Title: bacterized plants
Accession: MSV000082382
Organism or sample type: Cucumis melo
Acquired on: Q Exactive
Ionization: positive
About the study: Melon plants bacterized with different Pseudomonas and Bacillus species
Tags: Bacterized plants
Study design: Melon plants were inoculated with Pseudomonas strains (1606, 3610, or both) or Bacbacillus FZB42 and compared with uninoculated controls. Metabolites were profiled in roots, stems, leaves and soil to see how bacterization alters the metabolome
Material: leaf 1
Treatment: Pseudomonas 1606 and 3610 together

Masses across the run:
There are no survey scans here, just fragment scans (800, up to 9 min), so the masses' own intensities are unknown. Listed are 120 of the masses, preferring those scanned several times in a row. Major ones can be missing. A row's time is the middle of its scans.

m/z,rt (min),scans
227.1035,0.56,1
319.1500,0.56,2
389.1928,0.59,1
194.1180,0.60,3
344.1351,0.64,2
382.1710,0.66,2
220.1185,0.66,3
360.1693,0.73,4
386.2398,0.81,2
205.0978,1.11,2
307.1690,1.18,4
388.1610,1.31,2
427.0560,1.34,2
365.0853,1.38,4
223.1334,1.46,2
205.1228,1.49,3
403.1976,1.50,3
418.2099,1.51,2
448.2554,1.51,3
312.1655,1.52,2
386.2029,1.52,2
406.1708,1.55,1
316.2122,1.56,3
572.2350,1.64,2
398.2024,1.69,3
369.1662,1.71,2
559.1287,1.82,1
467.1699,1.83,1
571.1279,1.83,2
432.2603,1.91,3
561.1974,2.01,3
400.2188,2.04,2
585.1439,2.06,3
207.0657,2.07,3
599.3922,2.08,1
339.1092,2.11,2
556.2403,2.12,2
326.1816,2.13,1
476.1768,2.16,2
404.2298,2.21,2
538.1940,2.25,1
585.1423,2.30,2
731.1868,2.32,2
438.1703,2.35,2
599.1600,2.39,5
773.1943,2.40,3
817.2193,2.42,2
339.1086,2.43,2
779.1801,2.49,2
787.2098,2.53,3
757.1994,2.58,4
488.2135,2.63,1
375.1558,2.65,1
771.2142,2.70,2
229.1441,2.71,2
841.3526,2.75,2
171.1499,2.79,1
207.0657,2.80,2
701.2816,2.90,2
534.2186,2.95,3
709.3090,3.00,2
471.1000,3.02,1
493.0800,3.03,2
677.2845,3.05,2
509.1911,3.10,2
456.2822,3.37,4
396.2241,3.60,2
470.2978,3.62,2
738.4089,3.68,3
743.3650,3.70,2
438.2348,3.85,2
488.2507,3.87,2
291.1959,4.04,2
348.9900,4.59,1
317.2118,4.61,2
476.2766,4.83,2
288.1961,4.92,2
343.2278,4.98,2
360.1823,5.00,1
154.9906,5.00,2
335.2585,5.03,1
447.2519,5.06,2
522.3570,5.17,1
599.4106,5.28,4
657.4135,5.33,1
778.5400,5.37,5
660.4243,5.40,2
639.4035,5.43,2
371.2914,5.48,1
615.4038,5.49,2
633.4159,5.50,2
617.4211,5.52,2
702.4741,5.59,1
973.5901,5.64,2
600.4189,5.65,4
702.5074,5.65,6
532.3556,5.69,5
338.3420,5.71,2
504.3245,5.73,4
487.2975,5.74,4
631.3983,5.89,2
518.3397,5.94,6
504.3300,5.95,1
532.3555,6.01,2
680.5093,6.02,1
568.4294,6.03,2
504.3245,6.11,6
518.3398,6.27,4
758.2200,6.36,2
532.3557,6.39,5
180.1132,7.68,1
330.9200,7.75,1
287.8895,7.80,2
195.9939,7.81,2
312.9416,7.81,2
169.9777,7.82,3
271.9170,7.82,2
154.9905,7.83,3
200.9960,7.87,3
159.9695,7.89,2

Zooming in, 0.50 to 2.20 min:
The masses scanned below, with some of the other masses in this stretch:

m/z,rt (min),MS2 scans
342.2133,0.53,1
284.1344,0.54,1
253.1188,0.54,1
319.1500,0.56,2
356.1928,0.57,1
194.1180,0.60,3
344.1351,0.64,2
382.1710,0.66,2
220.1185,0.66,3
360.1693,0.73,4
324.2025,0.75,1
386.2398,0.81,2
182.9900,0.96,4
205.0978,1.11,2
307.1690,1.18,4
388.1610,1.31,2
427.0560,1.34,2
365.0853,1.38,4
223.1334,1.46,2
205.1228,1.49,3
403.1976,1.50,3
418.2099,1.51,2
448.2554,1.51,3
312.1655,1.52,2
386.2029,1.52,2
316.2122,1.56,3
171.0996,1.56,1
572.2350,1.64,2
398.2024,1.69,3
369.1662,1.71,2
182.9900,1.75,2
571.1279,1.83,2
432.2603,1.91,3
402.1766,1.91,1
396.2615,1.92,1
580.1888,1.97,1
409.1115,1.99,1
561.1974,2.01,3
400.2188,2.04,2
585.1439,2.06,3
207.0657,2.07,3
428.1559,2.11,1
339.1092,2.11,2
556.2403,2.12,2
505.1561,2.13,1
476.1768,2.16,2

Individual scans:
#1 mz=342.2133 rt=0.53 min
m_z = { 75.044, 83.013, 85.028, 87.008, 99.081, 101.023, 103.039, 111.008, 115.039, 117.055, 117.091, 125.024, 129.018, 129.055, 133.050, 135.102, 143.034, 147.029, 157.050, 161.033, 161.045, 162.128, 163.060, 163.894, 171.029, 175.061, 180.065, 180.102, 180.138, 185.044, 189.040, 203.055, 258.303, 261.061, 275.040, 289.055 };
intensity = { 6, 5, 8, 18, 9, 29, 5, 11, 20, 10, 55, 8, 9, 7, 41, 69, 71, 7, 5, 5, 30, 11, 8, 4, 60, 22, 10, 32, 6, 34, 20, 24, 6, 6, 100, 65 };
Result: Tentative composition C14H32NO8+. This spectrum alone may not be enough to confirm it.

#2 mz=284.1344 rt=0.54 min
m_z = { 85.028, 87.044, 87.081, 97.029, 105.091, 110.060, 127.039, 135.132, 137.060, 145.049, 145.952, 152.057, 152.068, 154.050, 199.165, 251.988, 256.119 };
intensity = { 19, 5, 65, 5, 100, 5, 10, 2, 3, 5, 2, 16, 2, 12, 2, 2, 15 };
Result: Low-mass fragments fit 105.091 C5H13O2+, 87.081 C5H11O+. Tentative formulas, best first: C10H22NO8+, score 0.86.

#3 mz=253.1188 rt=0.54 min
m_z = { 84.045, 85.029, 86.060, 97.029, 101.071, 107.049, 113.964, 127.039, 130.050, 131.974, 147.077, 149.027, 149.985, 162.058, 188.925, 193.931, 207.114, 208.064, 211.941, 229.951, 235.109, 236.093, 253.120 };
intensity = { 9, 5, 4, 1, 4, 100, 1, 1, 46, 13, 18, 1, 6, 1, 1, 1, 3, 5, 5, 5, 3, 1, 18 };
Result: Tentatively NC(CCC(=O)NCc1ccccc1O)C(=O)O or a related isomer (C12H16N2O4, [M+H]+). Class: Carboxylic acids and derivatives.

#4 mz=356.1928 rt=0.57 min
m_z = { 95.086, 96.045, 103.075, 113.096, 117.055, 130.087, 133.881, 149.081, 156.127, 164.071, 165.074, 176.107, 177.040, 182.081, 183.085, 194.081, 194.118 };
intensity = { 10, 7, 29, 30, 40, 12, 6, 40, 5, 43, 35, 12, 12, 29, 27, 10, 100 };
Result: Low-mass fragments fit 130.087 C6H12NO2+, 117.055 C5H9O3+, 103.075 C5H11O2+, 96.045 C5H6NO+, 95.086 C7H11+. Tentative formulas, best first: C14H30NO9+, score 0.58.

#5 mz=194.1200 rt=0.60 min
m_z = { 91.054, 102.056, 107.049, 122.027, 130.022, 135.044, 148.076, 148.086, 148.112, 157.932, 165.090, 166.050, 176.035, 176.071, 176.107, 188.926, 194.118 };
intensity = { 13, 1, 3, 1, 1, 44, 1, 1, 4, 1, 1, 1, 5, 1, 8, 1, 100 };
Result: Ion C11H16NO2+, likely [M+H]+ of C11H15NO2; structure open.
Chance of each structure for C11H15NO2 [M+H]+: 1,3-Benzodioxolylbutanamine, CCC(N)Cc1ccc2c(c1)OCO2 (4%); CNC(C)Cc1cccc(C(=O)O)c1 (in silico) (3%); 2-phenyl-2-(propan-2-ylamino)acetic acid, CC(C)NC(C(=O)O)c1ccccc1 (3%); not listed (90%)

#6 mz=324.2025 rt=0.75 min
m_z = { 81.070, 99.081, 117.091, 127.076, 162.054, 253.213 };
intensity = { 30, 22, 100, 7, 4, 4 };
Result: Ion C14H30NO7+, likely [M+NH4]+ of C14H26O7; structure open.

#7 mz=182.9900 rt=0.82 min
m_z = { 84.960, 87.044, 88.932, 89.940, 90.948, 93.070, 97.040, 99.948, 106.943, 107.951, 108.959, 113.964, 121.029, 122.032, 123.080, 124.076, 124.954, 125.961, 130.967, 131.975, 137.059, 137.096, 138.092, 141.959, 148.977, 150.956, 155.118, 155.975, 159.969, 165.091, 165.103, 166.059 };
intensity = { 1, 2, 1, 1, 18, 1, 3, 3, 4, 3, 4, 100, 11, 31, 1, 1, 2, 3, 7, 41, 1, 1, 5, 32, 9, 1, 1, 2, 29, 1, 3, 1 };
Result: Likely inorganic or metal-containing ion.

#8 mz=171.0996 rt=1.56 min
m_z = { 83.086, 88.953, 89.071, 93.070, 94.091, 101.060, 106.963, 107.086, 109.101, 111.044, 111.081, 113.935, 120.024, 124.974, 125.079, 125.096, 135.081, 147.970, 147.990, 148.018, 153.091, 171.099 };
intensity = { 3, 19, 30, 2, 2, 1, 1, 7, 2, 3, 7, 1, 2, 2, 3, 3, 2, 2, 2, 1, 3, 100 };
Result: Low-mass fragments fit 111.044 C6H7O2+, 109.101 C8H13+.

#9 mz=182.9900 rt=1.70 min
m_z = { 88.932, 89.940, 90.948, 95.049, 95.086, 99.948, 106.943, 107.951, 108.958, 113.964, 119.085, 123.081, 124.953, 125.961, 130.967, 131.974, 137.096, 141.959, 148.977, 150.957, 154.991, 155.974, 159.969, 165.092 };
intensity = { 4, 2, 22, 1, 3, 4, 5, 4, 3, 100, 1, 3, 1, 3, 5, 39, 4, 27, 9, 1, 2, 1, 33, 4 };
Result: Likely inorganic or metal-containing ion.

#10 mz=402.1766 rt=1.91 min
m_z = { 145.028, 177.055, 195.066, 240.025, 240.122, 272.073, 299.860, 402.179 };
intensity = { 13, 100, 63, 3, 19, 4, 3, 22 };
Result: Tentative composition C18H28NO9+.

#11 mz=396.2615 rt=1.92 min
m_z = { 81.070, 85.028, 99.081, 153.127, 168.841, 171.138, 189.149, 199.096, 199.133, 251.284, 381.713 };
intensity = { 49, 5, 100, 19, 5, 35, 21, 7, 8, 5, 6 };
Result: Low-mass fragments fit 171.138 C10H19O2+, 99.081 C6H11O+, 85.028 C4H5O2+, 81.070 C6H9+. Tentative formulas, best first: C18H38NO8+, score 0.18.

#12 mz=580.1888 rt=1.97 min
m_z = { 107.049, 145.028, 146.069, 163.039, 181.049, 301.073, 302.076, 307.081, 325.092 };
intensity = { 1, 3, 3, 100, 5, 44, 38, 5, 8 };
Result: The ion is C23H34NO16+.

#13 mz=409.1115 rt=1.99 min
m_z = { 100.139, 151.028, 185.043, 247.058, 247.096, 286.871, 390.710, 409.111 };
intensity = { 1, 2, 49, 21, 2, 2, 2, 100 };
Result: The ion is C17H22NaO10+.
Chance of each structure for C17H22O10 [M+Na]+: COOc1ccc(C=CC(=O)OC2OC(CO)C(O)C(O)C2O)cc1OC (9%); COC(=O)CCc1cc2c(cc1OC1OC(CO)C(O)C(O)C1O)OCO2 (5%); COc1cc(C=CC(=O)O)c(OC2OC(CO)C(O)C(O)C2O)cc1OC (5%); not listed (81%)

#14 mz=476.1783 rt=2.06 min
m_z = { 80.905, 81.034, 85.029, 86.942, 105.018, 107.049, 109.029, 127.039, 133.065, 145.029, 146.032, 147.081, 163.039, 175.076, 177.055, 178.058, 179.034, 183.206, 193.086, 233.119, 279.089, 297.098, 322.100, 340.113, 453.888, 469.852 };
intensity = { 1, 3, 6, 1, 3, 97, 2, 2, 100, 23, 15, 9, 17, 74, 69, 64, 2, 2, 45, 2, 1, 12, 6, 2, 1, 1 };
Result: Tentative composition C20H30NO12+.

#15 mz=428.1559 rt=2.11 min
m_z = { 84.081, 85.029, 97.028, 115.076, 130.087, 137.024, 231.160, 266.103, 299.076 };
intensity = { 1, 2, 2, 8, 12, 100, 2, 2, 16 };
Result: The ion is C19H26NO10+.

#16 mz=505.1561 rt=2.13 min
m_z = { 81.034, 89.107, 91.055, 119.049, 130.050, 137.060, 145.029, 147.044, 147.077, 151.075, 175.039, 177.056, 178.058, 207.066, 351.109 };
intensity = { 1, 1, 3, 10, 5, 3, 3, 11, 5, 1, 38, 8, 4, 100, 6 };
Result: Ion C21H29O14+, likely [M+H]+ of C21H28O14; structure open.
Chance of each structure for C21H28O14 [M+H]+: COc1cc(C=CC(=O)OCC2OC(OCC(O)C(O)C(=O)O)C(O)C(O)C2O)cc(OC)c1O (in silico) (21%); not listed (79%)

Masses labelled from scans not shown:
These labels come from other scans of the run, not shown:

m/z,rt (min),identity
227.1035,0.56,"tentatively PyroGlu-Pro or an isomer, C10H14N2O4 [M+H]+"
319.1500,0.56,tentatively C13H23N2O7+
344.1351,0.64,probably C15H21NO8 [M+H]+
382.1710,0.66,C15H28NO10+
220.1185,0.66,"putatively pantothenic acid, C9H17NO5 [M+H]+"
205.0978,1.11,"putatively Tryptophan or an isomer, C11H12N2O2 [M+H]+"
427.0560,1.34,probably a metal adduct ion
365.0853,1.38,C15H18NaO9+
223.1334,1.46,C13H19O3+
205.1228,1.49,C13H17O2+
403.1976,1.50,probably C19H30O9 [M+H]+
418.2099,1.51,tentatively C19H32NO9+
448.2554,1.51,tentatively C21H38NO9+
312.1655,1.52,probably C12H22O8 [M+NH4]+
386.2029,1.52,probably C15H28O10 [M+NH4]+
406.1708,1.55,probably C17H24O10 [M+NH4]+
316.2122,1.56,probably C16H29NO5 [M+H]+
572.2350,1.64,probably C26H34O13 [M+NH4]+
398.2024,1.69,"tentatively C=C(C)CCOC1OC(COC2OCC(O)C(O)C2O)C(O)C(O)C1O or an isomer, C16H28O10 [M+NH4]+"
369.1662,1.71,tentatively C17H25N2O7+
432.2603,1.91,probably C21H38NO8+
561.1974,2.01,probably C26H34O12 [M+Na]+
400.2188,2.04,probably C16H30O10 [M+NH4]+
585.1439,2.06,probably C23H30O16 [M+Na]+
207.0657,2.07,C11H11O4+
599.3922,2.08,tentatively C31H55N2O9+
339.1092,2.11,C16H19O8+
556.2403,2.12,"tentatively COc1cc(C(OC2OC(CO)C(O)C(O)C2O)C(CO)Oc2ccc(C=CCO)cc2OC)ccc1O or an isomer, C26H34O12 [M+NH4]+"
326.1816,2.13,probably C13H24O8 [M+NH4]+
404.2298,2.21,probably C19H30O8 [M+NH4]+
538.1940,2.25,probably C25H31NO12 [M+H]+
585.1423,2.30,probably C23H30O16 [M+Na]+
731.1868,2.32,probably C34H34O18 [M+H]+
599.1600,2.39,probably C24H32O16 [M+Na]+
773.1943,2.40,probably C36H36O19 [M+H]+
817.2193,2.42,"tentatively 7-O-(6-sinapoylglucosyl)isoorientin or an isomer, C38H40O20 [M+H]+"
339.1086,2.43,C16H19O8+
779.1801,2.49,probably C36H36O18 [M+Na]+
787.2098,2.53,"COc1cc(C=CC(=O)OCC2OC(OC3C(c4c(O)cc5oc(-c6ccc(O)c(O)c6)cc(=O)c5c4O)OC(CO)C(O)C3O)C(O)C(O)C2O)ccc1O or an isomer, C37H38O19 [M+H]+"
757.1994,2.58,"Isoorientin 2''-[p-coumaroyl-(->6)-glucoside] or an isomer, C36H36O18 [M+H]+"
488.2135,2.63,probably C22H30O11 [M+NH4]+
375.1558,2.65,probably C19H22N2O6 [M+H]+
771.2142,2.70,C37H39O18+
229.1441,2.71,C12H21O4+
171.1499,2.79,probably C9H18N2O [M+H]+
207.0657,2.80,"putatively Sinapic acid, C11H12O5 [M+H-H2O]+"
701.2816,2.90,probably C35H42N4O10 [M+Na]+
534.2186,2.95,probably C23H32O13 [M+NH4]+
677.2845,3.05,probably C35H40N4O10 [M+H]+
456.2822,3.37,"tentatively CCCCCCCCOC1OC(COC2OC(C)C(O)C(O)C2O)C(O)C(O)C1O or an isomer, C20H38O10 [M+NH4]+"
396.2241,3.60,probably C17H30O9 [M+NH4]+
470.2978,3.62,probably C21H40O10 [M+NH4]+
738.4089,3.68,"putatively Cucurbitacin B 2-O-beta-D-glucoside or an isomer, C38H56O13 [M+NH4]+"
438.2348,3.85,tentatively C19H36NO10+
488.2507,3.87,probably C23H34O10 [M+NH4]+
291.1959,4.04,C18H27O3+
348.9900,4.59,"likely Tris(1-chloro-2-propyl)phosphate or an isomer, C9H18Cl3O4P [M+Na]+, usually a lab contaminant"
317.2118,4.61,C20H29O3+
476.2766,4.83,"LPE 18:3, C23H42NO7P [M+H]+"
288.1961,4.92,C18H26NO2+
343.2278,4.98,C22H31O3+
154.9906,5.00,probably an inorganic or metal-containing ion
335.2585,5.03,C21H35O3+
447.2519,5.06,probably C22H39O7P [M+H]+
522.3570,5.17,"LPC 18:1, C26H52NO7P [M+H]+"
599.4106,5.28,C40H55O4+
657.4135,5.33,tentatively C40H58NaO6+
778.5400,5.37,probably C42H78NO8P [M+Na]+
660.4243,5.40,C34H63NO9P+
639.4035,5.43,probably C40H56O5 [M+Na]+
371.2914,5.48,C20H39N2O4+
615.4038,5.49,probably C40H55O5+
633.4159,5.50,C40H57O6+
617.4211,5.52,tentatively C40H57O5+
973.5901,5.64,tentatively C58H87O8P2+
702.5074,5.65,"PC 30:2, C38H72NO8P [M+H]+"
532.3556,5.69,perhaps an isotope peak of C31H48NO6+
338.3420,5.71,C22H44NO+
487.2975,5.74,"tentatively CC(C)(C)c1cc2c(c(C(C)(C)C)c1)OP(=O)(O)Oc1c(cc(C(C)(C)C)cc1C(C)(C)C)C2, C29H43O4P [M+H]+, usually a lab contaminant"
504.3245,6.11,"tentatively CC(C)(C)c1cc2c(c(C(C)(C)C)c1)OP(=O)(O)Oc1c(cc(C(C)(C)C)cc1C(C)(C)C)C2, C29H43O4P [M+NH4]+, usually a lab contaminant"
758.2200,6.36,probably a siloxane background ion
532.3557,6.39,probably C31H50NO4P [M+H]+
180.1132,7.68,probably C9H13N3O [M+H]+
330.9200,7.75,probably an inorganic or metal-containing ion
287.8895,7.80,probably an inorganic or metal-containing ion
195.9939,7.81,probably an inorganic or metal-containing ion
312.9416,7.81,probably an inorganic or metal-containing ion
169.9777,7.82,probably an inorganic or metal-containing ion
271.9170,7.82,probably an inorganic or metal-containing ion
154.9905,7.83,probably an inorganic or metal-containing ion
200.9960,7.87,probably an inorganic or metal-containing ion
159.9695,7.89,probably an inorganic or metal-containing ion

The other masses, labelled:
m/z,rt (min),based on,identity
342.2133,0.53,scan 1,tentatively C14H32NO8+
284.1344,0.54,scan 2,not assigned
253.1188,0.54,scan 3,"tentatively NC(CCC(=O)NCc1ccccc1O)C(=O)O or an isomer, C12H16N2O4 [M+H]+"
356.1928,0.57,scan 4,not assigned
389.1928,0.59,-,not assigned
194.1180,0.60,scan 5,probably C11H15NO2 [M+H]+
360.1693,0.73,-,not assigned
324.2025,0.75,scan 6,probably C14H26O7 [M+NH4]+
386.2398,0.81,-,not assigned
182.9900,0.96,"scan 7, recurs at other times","probably an inorganic or metal-containing ion (perhaps background, or a peak's tail)"
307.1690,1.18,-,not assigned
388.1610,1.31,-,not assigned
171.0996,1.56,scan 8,not assigned
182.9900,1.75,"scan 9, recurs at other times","probably an inorganic or metal-containing ion (perhaps background, or a peak's tail)"
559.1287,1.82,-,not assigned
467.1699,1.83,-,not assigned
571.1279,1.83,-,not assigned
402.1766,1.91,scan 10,tentatively C18H28NO9+
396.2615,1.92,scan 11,not assigned
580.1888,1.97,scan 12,C23H34NO16+
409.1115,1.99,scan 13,C17H22NaO10+
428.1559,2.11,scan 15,C19H26NO10+
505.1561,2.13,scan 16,probably C21H28O14 [M+H]+
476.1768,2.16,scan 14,tentatively C20H30NO12+
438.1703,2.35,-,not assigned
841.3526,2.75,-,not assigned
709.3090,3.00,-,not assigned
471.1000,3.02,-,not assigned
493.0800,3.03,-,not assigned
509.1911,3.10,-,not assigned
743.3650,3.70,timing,probably [M+Na]+ of the molecule that gives 738.4089 (putatively Cucurbitacin B 2-O-beta-D-glucoside or an isomer)
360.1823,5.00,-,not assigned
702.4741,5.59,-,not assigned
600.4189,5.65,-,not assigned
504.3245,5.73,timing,"probably [M+NH4]+ of the molecule that gives 487.2975 (C29H43O4P), usually a lab contaminant"
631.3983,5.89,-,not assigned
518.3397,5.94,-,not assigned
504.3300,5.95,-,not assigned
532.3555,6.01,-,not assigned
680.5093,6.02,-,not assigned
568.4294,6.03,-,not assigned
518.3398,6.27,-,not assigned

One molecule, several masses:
- At 3.68 min, 2 masses probably come from one molecule, putatively Cucurbitacin B 2-O-beta-D-glucoside or an isomer (C38H56O13): 738.4089 [M+NH4]+ and 743.3650 [M+Na]+.
- At 5.74 min, 2 masses probably come from one molecule, tentatively CC(C)(C)c1cc2c(c(C(C)(C)C)c1)OP(=O)(O)Oc1c(cc(C(C)(C)C)cc1C(C)(C)C)C2 (C29H43O4P), usually a lab contaminant: 487.2975 [M+H]+ and 504.3245 [M+NH4]+.